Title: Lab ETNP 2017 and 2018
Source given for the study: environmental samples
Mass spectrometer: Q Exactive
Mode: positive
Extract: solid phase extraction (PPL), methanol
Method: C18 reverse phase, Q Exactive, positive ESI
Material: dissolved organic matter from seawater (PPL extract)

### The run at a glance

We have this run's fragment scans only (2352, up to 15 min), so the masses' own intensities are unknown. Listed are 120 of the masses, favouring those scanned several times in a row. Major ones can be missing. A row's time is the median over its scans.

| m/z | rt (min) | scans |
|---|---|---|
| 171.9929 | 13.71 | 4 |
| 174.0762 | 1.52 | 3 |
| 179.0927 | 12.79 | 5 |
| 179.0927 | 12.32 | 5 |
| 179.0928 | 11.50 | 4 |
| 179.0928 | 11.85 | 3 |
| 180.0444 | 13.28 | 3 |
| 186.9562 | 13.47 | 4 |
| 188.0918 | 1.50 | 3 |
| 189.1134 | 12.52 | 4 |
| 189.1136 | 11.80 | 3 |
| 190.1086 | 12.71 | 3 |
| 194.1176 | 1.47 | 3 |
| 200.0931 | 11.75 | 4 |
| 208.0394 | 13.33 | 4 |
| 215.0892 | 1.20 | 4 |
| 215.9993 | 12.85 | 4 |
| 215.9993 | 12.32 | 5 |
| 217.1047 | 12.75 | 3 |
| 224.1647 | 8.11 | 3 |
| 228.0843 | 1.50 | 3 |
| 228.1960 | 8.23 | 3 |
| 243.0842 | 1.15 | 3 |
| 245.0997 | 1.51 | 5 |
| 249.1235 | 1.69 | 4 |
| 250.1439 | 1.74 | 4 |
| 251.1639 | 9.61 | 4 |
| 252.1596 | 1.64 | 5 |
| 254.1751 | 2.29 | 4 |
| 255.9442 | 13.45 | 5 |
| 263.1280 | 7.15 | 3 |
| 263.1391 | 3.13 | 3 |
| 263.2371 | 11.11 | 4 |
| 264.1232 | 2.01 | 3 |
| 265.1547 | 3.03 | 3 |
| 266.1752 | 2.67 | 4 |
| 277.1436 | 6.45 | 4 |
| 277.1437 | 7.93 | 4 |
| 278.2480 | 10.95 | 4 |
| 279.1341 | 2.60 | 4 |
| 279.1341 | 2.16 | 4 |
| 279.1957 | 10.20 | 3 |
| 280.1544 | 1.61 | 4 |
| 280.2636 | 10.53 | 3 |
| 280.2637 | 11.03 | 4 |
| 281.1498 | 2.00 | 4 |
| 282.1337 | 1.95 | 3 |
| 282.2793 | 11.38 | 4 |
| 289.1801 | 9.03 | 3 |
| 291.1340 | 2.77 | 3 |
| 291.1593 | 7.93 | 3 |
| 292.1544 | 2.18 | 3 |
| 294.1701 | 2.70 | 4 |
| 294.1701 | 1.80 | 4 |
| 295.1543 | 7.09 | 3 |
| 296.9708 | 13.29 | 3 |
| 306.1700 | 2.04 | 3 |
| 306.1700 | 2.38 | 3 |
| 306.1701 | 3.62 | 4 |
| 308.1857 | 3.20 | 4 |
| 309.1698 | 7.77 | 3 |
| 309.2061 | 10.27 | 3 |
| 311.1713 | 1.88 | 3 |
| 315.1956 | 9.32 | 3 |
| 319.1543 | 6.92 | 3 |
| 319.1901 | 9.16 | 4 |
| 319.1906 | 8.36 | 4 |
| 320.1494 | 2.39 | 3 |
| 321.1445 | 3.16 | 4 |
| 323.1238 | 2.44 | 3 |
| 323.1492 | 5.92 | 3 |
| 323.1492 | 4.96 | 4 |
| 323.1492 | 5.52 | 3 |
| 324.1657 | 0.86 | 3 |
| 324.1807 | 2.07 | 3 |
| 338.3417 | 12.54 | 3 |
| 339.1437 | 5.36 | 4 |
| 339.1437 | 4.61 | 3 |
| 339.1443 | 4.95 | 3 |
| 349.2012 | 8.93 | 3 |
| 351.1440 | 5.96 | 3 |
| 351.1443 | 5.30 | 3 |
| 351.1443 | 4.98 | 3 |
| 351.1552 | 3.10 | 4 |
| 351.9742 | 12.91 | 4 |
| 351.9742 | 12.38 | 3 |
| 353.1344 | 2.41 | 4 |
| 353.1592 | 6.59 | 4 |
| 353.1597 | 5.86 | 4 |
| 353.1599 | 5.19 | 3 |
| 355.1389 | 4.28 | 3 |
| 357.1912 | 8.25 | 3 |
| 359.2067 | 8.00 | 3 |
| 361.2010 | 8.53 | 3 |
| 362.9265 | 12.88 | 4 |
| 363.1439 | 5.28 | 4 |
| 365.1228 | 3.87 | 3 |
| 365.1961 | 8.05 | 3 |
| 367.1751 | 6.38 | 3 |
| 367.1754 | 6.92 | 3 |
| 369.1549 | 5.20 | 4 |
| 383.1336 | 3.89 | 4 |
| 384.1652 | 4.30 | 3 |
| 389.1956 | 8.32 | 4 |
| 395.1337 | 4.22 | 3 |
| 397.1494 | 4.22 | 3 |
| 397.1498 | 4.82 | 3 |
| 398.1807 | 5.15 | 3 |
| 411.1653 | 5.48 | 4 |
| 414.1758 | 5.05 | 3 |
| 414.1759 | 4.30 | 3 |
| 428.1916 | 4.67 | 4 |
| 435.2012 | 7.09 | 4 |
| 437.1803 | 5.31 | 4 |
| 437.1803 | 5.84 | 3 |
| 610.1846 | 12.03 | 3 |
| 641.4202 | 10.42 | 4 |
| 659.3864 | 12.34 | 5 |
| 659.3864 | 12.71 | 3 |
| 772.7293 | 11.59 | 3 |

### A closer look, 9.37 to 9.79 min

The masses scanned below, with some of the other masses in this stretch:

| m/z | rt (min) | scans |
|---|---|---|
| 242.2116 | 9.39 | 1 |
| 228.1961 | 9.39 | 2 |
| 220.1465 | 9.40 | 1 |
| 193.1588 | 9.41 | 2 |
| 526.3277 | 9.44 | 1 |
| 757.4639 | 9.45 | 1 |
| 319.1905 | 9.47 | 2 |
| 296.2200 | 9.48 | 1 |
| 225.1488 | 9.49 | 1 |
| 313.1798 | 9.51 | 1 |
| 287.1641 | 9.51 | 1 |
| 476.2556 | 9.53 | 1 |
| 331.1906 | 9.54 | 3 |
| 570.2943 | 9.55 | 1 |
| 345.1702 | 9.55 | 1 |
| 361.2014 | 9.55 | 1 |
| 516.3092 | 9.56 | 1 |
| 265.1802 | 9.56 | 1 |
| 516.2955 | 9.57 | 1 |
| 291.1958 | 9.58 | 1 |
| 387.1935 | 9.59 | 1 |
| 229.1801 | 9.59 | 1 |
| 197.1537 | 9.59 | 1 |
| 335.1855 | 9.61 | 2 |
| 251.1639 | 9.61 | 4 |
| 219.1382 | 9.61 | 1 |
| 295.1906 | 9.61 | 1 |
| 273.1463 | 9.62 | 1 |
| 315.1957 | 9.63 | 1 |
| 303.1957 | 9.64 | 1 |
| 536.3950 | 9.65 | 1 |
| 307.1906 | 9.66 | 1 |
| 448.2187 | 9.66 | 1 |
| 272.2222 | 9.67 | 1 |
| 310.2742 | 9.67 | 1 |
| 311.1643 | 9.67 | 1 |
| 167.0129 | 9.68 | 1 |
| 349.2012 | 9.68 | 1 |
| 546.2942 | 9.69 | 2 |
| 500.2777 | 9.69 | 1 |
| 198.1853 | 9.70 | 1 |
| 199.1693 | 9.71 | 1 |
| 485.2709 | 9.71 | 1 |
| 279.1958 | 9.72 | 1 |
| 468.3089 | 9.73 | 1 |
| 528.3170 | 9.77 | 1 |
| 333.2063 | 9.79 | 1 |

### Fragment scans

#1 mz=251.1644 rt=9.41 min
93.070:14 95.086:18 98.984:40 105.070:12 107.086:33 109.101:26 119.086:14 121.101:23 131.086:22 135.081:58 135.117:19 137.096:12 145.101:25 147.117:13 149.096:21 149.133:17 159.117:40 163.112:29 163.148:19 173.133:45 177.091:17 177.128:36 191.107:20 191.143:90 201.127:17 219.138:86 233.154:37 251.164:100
Likely formula C15H22O3 ([M+H]+, ion C15H23O3+).
Assigned peaks: 93.070: C7H9+; 95.086: C7H11+; 105.070: C8H9+; 107.086: C8H11+; 109.101: C8H13+; 119.086: C9H11+; 121.101: C9H13+; 131.086: C10H11+; 135.081: C9H11O+; 135.117: C10H15+; 137.096: C9H13O+; 145.101: C11H13+; 147.117: C11H15+; 149.096: C10H13O+; 149.133: C11H17+; 159.117: C12H15+ (C3H8O3 lost); 163.112: C11H15O+ (C4H8O2 lost); 163.148: C12H19+ (C3H4O3 lost); 173.133: C13H17+ (C2H6O3 lost); 177.091: C11H13O2+ (C4H10O lost); 177.128: C12H17O+ (C3H6O2 lost); 191.107: C12H15O2+ (C3H8O lost); 191.143: C13H19O+ (C2H4O2 lost); 201.127: C14H17O+; 219.138: C14H19O2+ (CH4O lost); 233.154: C15H21O2+ (H2O lost); 251.164: C15H23O3+ precursor

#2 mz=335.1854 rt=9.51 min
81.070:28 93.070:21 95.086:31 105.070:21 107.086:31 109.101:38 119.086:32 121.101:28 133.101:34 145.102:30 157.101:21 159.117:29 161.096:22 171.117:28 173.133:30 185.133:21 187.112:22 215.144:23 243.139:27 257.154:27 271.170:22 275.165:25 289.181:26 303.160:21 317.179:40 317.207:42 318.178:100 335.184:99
The ion is C19H27O5+.
Assigned peaks: 81.070: C6H9+; 93.070: C7H9+; 95.086: C7H11+; 105.070: C8H9+; 107.086: C8H11+; 109.101: C8H13+; 119.086: C9H11+; 121.101: C9H13+; 133.101: C10H13+; 145.102: C11H13+; 157.101: C12H13+; 159.117: C12H15+; 161.096: C11H13O+; 171.117: C13H15+; 173.133: C13H17+; 185.133: C14H17+; 187.112: C13H15O+; 215.144: C15H19O+; 243.139: C16H19O2+ (C3H8O3 lost); 257.154: C17H21O2+ (C2H6O3 lost); 271.170: C18H23O2+ (CH2O2 + H2O lost); 275.165: C17H23O3+ (C2H4O2 lost); 289.181: C18H25O3+ (CH2O2 lost); 303.160: C18H23O4+ (CH4O lost); 335.184: C19H27O5+ precursor

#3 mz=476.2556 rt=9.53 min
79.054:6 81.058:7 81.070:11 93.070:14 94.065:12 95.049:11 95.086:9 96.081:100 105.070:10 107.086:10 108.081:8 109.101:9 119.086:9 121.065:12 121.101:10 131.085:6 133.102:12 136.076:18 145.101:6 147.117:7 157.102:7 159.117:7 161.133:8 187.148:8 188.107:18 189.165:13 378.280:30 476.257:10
Precursor loses H3PO4 to 378.280. Small ions: 161.133 C12H17+, 159.117 C12H15+, 147.117 C11H15+, 145.101 C11H13+, 136.076 C8H10NO+, 133.102 C10H13+, 131.085 C10H11+, 121.101 C9H13+, 121.065 C8H9O+, 119.086 C9H11+, 108.081 C7H10N+, 107.086 C8H11+, 105.070 C8H9+, 96.081 C6H10N+, 95.086 C7H11+, 95.049 C6H7O+, 94.065 C6H8N+, 93.070 C7H9+, 81.070 C6H9+, 79.054 C6H7+. Tentative formulas, best first: C26H39NO5P+ 0.09.

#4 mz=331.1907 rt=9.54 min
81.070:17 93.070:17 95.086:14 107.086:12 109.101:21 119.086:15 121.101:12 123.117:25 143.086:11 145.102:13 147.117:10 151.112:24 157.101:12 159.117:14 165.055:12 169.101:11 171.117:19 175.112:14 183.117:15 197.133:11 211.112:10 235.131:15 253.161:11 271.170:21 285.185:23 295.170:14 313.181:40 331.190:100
The ion is C20H27O4+.
Assigned peaks: 81.070: C6H9+; 93.070: C7H9+; 95.086: C7H11+; 107.086: C8H11+; 109.101: C8H13+; 119.086: C9H11+; 121.101: C9H13+; 123.117: C9H15+; 143.086: C11H11+; 145.102: C11H13+; 147.117: C11H15+; 151.112: C10H15O+; 157.101: C12H13+; 159.117: C12H15+; 165.055: C9H9O3+; 169.101: C13H13+; 171.117: C13H15+; 175.112: C12H15O+; 183.117: C14H15+; 197.133: C15H17+; 211.112: C15H15O+; 271.170: C18H23O2+ (C2H4O2 lost); 285.185: C19H25O2+ (CH2O2 lost); 295.170: C20H23O2+ (2 H2O lost); 313.181: C20H25O3+ (H2O lost); 331.190: C20H27O4+ precursor

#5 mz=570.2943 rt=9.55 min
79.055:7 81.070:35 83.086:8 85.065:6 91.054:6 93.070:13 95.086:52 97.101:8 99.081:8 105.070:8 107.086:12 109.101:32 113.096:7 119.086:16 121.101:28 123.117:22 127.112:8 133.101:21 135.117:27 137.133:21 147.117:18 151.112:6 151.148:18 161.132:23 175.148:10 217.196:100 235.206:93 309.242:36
Likely formula C25H44O11S ([M+NH4]+, ion C25H48NO11S+).
Assigned peaks: 79.055: C6H7+; 81.070: C6H9+; 83.086: C6H11+; 85.065: C5H9O+; 91.054: C7H7+; 93.070: C7H9+; 95.086: C7H11+; 97.101: C7H13+; 99.081: C6H11O+; 105.070: C8H9+; 107.086: C8H11+; 109.101: C8H13+; 113.096: C7H13O+; 119.086: C9H11+; 121.101: C9H13+; 123.117: C9H15+; 127.112: C8H15O+; 133.101: C10H13+; 135.117: C10H15+; 137.133: C10H17+; 147.117: C11H15+; 151.112: C10H15O+; 151.148: C11H19+; 161.132: C12H17+; 175.148: C13H19+; 217.196: C16H25+; 235.206: C16H27O+; 309.242: C19H33O3+

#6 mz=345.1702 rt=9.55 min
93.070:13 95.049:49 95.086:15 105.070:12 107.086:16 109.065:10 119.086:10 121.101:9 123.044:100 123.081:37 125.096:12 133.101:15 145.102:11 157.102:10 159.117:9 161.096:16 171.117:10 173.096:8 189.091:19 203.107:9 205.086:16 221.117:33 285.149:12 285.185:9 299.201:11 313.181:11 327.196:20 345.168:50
The ion is C20H25O5+.
Assigned peaks: 93.070: C7H9+; 95.049: C6H7O+; 95.086: C7H11+; 105.070: C8H9+; 107.086: C8H11+; 109.065: C7H9O+; 119.086: C9H11+; 121.101: C9H13+; 123.044: C7H7O2+; 123.081: C8H11O+; 125.096: C8H13O+; 133.101: C10H13+; 145.102: C11H13+; 157.102: C12H13+; 159.117: C12H15+; 161.096: C11H13O+; 171.117: C13H15+; 173.096: C12H13O+; 189.091: C12H13O2+; 203.107: C13H15O2+; 205.086: C12H13O3+; 221.117: C13H17O3+; 285.149: C18H21O3+ (C2H4O2 lost); 345.168: C20H25O5+ precursor

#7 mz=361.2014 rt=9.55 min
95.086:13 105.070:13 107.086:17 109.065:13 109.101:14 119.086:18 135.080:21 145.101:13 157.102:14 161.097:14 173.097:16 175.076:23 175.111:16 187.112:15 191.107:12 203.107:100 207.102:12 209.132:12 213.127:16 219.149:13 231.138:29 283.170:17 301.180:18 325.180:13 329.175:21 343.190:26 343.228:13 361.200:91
The ion is C21H29O5+.
Assigned peaks: 95.086: C7H11+; 105.070: C8H9+; 107.086: C8H11+; 109.065: C7H9O+; 109.101: C8H13+; 119.086: C9H11+; 135.080: C9H11O+; 145.101: C11H13+; 157.102: C12H13+; 161.097: C11H13O+; 173.097: C12H13O+; 175.076: C11H11O2+; 175.111: C12H15O+; 187.112: C13H15O+; 191.107: C12H15O2+; 203.107: C13H15O2+; 207.102: C12H15O3+; 209.132: C16H17+; 213.127: C15H17O+; 231.138: C15H19O2+; 283.170: C19H23O2+ (C2H6O3 lost); 301.180: C19H25O3+ (C2H4O2 lost); 325.180: C21H25O3+ (2 H2O lost); 329.175: C20H25O4+ (CH4O lost); 343.190: C21H27O4+ (H2O lost); 361.200: C21H29O5+ precursor

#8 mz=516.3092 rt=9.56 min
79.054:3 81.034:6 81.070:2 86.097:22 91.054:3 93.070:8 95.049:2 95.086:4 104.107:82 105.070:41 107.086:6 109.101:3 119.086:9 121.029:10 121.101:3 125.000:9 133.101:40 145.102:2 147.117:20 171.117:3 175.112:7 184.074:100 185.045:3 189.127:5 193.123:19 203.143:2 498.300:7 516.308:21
Fragments are those of a lysophosphatidylcholine. Mass fits LPC 18:4, C26H46NO7P, as [M+H]+. The chain is known only by its carbons and double bonds.
Assigned peaks: 81.034: C5H5O+; 86.097: C5H12N+; 93.070: C7H9+; 104.107: C5H14NO+; 105.070: C8H9+; 107.086: C8H11+; 119.086: C9H11+; 121.029: C7H5O2+; 125.000: C2H6O4P+; 133.101: C10H13+; 147.117: C11H15+; 175.112: C12H15O+; 184.074: C5H15NO4P+; 189.127: C13H17O+; 193.123: C12H17O2+; 516.308: C26H47NO7P+ precursor

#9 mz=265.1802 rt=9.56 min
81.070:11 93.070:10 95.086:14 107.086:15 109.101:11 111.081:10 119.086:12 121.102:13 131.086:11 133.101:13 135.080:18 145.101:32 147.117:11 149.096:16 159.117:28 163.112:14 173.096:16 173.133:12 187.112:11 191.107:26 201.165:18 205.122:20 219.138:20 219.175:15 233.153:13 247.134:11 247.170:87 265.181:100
Likely formula C16H24O3 ([M+H]+, ion C16H25O3+).
Assigned peaks: 81.070: C6H9+; 93.070: C7H9+; 95.086: C7H11+; 107.086: C8H11+; 109.101: C8H13+; 111.081: C7H11O+; 119.086: C9H11+; 121.102: C9H13+; 131.086: C10H11+; 133.101: C10H13+; 135.080: C9H11O+; 145.101: C11H13+; 147.117: C11H15+; 149.096: C10H13O+; 159.117: C12H15+; 163.112: C11H15O+; 173.133: C13H17+ (C3H8O3 lost); 187.112: C13H15O+; 191.107: C12H15O2+ (C4H10O lost); 201.165: C15H21+ (CH2O2 + H2O lost); 205.122: C13H17O2+ (C3H8O lost); 219.138: C14H19O2+ (C2H6O lost); 219.175: C15H23O+ (CH2O2 lost); 233.153: C15H21O2+ (CH4O lost); 247.170: C16H23O2+ (H2O lost); 265.181: C16H25O3+ precursor

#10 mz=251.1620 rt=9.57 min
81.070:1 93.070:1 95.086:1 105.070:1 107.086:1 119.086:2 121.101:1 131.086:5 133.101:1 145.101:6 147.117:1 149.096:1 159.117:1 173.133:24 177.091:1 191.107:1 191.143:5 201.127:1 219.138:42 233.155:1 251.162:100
The ion is C13H24NaO3+. Another ion of the same compound would help confirm this.

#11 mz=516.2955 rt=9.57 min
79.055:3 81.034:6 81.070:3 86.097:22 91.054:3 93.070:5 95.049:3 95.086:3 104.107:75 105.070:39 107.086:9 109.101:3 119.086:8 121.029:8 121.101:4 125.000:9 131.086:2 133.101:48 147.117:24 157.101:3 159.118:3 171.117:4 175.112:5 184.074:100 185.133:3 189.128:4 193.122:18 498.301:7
Tentative formulas, best first: C29H42NO7+ 0.79. Under C29H42NO7+: peaks explained: 193.122 C12H17O2+, 175.112 C12H15O+, 147.117 C11H15+, 133.101 C10H13+, 121.029 C7H5O2+, 119.086 C9H11+, 107.086 C8H11+, 105.070 C8H9+, 104.107 C5H14NO+, 93.070 C7H9+, 86.097 C5H12N+, 81.034 C5H5O+.

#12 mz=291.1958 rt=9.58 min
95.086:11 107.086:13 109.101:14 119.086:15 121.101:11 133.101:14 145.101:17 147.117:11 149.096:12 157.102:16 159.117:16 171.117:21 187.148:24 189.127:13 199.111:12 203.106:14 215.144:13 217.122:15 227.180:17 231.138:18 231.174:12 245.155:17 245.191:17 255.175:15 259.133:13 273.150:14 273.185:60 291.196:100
Likely formula C18H26O3 ([M+H]+, ion C18H27O3+).
Assigned peaks: 95.086: C7H11+; 107.086: C8H11+; 109.101: C8H13+; 119.086: C9H11+; 121.101: C9H13+; 133.101: C10H13+; 145.101: C11H13+; 147.117: C11H15+; 149.096: C10H13O+; 157.102: C12H13+; 159.117: C12H15+; 171.117: C13H15+; 187.148: C14H19+; 189.127: C13H17O+; 203.106: C13H15O2+ (C5H12O lost); 215.144: C15H19O+ (C3H8O2 lost); 217.122: C14H17O2+ (C4H10O lost); 227.180: C17H23+ (CH2O2 + H2O lost); 231.138: C15H19O2+ (C3H8O lost); 231.174: C16H23O+ (C2H4O2 lost); 245.155: C16H21O2+ (C2H6O lost); 245.191: C17H25O+ (CH2O2 lost); 255.175: C18H23O+ (2 H2O lost); 273.185: C18H25O2+ (H2O lost); 291.196: C18H27O3+ precursor

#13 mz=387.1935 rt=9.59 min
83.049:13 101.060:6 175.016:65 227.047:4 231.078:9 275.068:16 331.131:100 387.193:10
Precursor loses C4H8 to 331.131. Tentative formulas, best first: C19H32O6P+ 0.51. Under C19H32O6P+: assigned ions: 331.131 C15H24O6P+, 275.068 C11H16O6P+, 231.078 C10H16O4P+, 227.047 C10H12O4P+, 175.016 C6H8O4P+, 101.060 C5H9O2+, 83.049 C5H7O+.

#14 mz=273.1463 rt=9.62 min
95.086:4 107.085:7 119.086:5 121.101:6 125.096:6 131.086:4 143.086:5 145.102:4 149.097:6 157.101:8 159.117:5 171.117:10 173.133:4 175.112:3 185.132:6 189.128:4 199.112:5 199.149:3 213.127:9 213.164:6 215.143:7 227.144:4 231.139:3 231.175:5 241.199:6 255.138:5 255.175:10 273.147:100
This mass peaks at the same time as that of scan 1, and together they fit one molecule, C15H22O3, as [M+H]+ there and [M+Na]+ here. That would make the ion C15H22NaO3+.
Assigned peaks: 95.086: C7H11+; 107.085: C8H11+; 119.086: C9H11+; 121.101: C9H13+; 125.096: C8H13O+; 131.086: C10H11+; 143.086: C11H11+; 145.102: C11H13+; 149.097: C10H13O+; 157.101: C12H13+; 159.117: C12H15+; 171.117: C13H15+; 173.133: C13H17+; 175.112: C12H15O+ (C3H7NaO2 lost); 185.132: C14H17+; 189.128: C13H17O+ (C2H5NaO2 lost); 199.112: C14H15O+; 199.149: C15H19+; 213.127: C15H17O+; 215.143: C15H19O+; 231.139: C15H19O2+; 273.147: C15H22NaO3+ precursor

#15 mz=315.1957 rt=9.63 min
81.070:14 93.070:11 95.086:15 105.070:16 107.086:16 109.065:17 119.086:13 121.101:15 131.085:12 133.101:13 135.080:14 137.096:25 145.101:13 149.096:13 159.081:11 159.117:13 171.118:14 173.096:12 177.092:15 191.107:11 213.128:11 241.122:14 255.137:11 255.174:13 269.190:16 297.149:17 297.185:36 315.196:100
The ion is C20H27O3+.
Assigned peaks: 81.070: C6H9+; 93.070: C7H9+; 95.086: C7H11+; 105.070: C8H9+; 107.086: C8H11+; 109.065: C7H9O+; 119.086: C9H11+; 121.101: C9H13+; 131.085: C10H11+; 133.101: C10H13+; 135.080: C9H11O+; 137.096: C9H13O+; 145.101: C11H13+; 149.096: C10H13O+; 159.081: C11H11O+; 159.117: C12H15+; 171.118: C13H15+; 173.096: C12H13O+; 177.092: C11H13O2+; 191.107: C12H15O2+; 213.128: C15H17O+; 241.122: C16H17O2+ (C4H10O lost); 255.174: C18H23O+ (C2H4O2 lost); 269.190: C19H25O+ (CH2O2 lost); 297.185: C20H25O2+ (H2O lost); 315.196: C20H27O3+ precursor

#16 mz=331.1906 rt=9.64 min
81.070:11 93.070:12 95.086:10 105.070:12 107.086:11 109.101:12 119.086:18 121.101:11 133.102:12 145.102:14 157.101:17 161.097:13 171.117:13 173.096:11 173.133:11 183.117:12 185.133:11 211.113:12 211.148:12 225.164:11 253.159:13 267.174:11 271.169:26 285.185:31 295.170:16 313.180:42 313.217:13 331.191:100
The ion is C20H27O4+.
Assigned peaks: 81.070: C6H9+; 93.070: C7H9+; 95.086: C7H11+; 105.070: C8H9+; 107.086: C8H11+; 109.101: C8H13+; 119.086: C9H11+; 121.101: C9H13+; 133.102: C10H13+; 145.102: C11H13+; 157.101: C12H13+; 161.097: C11H13O+; 171.117: C13H15+; 173.096: C12H13O+; 173.133: C13H17+; 183.117: C14H15+; 185.133: C14H17+; 211.148: C16H19+; 225.164: C17H21+; 253.159: C18H21O+ (C2H6O3 lost); 267.174: C19H23O+ (CH2O2 + H2O lost); 271.169: C18H23O2+ (C2H4O2 lost); 285.185: C19H25O2+ (CH2O2 lost); 295.170: C20H23O2+ (2 H2O lost); 313.180: C20H25O3+ (H2O lost); 331.191: C20H27O4+ precursor

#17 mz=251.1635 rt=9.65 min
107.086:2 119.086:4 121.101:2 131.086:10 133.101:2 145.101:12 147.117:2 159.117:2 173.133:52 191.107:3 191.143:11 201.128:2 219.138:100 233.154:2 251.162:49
Level 3: related to the [M+H]+ ion of Methyl jasmonate, CCC=CCC1C(=O)CCC1CC(=O)OC, with +C2H2 (+26.0157 Da). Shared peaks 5, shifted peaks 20. Formula C15H22O3, [M+H]+. Probably C2H2 more (two carbons and a double bond); the site is not known. The formula is firmer than the structure.
Assigned peaks: 107.086: C8H11+; 119.086: C9H11+; 121.101: C9H13+; 131.086: C10H11+; 133.101: C10H13+; 145.101: C11H13+; 147.117: C11H15+; 159.117: C12H15+ (C3H8O3 lost); 173.133: C13H17+ (C2H6O3 lost); 191.107: C12H15O2+ (C3H8O lost); 191.143: C13H19O+ (C2H4O2 lost); 201.128: C14H17O+; 219.138: C14H19O2+ (CH4O lost); 233.154: C15H21O2+ (H2O lost); 251.162: C15H23O3+ precursor

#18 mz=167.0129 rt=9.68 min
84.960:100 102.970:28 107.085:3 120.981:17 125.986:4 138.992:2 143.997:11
Likely inorganic or metal-containing ion.

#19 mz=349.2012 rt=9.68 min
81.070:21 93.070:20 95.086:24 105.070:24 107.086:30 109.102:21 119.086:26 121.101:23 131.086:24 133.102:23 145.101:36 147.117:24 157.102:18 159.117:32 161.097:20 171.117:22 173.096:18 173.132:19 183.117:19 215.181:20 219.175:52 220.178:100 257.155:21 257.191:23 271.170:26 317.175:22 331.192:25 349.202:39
Likely formula C20H28O5 ([M+H]+, ion C20H29O5+).
Assigned peaks: 81.070: C6H9+; 93.070: C7H9+; 95.086: C7H11+; 105.070: C8H9+; 107.086: C8H11+; 109.102: C8H13+; 119.086: C9H11+; 121.101: C9H13+; 131.086: C10H11+; 133.102: C10H13+; 145.101: C11H13+; 147.117: C11H15+; 157.102: C12H13+; 159.117: C12H15+; 161.097: C11H13O+; 171.117: C13H15+; 173.096: C12H13O+; 173.132: C13H17+; 183.117: C14H15+; 215.181: C16H23+; 219.175: C15H23O+; 257.155: C17H21O2+ (C3H8O3 lost); 257.191: C18H25O+ (C2H4O4 lost); 271.170: C18H23O2+ (C2H6O3 lost); 317.175: C19H25O4+ (CH4O lost); 331.192: C20H27O4+ (H2O lost); 349.202: C20H29O5+ precursor

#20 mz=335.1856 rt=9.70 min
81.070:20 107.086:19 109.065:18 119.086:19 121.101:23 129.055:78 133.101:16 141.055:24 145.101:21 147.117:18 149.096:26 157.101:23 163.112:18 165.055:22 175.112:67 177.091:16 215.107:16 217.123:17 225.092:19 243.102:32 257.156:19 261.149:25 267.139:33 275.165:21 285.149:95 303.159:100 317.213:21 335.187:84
The ion is C19H27O5+.
Assigned peaks: 81.070: C6H9+; 107.086: C8H11+; 109.065: C7H9O+; 119.086: C9H11+; 121.101: C9H13+; 129.055: C6H9O3+; 133.101: C10H13+; 141.055: C7H9O3+; 145.101: C11H13+; 147.117: C11H15+; 149.096: C10H13O+; 157.101: C12H13+; 163.112: C11H15O+; 165.055: C9H9O3+; 175.112: C12H15O+; 177.091: C11H13O2+; 215.107: C14H15O2+; 217.123: C14H17O2+; 261.149: C16H21O3+ (C3H6O2 lost); 267.139: C18H19O2+; 275.165: C17H23O3+ (C2H4O2 lost); 285.149: C18H21O3+; 303.159: C18H23O4+ (CH4O lost); 335.187: C19H27O5+ precursor

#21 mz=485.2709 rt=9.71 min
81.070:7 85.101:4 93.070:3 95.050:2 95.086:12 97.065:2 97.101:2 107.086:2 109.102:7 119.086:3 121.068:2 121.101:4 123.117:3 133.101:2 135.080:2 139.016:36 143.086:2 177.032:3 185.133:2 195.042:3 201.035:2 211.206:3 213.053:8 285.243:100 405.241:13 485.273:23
Small ions: 109.102 C8H13+, 95.086 C7H11+, 81.070 C6H9+.

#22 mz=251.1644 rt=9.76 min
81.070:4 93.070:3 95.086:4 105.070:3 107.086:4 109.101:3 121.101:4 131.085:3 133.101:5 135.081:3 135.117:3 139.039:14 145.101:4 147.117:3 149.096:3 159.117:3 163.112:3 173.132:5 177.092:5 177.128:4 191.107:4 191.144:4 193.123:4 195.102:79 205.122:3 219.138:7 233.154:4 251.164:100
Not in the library, but it fragments like alpha-Cyperone (C=C(C)C1C=C2C(C)C(=O)CCC2(C)CC1) offset by +31.9898 = +O2. 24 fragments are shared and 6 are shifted. That gives C15H22O3 ([M+H]+). Treat the relationship as a lead only.
Assigned peaks: 81.070: C6H9+; 93.070: C7H9+; 95.086: C7H11+; 105.070: C8H9+; 107.086: C8H11+; 109.101: C8H13+; 121.101: C9H13+; 131.085: C10H11+; 133.101: C10H13+; 135.081: C9H11O+; 135.117: C10H15+; 145.101: C11H13+; 147.117: C11H15+; 149.096: C10H13O+; 159.117: C12H15+ (C3H8O3 lost); 163.112: C11H15O+ (C4H8O2 lost); 173.132: C13H17+ (C2H6O3 lost); 177.092: C11H13O2+ (C4H10O lost); 177.128: C12H17O+ (C3H6O2 lost); 191.107: C12H15O2+ (C3H8O lost); 191.144: C13H19O+ (C2H4O2 lost); 193.123: C12H17O2+ (C3H6O lost); 195.102: C11H15O3+ (C4H8 lost); 205.122: C13H17O2+ (C2H6O lost); 233.154: C15H21O2+ (H2O lost); 251.164: C15H23O3+ precursor

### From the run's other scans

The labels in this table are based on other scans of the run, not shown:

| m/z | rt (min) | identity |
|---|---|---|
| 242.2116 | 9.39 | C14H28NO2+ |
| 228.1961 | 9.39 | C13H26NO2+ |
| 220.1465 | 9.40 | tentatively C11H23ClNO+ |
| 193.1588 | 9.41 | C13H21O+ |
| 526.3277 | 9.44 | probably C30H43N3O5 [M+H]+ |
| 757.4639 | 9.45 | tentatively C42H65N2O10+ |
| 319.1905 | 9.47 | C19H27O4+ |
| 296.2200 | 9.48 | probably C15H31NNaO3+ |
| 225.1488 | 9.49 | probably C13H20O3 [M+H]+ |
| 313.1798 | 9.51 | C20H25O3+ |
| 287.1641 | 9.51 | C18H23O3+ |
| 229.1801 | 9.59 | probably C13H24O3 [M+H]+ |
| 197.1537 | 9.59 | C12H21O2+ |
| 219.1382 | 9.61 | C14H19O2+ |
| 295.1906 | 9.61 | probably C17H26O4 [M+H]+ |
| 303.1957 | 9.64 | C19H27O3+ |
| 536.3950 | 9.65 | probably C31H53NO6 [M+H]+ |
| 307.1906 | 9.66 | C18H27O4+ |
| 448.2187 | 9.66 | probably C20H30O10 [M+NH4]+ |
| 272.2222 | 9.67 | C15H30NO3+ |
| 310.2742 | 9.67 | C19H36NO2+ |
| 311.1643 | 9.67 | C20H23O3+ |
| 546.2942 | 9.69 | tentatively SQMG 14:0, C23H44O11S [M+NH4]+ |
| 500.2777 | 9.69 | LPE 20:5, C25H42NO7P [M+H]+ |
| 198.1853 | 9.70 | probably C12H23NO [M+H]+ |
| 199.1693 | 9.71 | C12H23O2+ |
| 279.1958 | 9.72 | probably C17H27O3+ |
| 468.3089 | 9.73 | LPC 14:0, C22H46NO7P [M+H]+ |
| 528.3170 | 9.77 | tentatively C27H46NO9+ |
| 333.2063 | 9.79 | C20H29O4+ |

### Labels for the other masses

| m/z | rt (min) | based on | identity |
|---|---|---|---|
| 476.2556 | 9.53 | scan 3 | unknown |
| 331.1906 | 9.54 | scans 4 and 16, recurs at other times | C20H27O4+ (perhaps background, or a peak's tail) |
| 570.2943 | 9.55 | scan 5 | probably C25H44O11S [M+NH4]+ |
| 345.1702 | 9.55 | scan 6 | C20H25O5+ |
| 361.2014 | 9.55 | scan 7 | C21H29O5+ |
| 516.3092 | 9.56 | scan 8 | LPC 18:4, C26H46NO7P [M+H]+ |
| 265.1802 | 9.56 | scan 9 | probably C16H24O3 [M+H]+ |
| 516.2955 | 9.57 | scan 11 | unknown |
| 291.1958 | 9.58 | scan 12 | probably C18H26O3 [M+H]+ |
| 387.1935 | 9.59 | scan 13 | unknown |
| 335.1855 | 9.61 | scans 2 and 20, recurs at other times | C19H27O5+ (perhaps background, or a peak's tail) |
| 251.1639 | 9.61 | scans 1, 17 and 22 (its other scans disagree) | probably C15H22O3 [M+H]+ |
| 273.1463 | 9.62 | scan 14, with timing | probably [M+Na]+ of the molecule that gives 251.1639 (C15H22O3) |
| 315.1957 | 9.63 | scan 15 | C20H27O3+ |
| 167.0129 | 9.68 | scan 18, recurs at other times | probably an inorganic or metal-containing ion (perhaps background, or a peak's tail) |
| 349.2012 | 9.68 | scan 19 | probably C20H28O5 [M+H]+ |
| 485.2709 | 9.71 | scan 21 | unknown |

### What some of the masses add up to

- At 9.61 min, 2 masses probably come from one molecule, C15H22O3: 251.1639 [M+H]+ and 273.1463 [M+Na]+.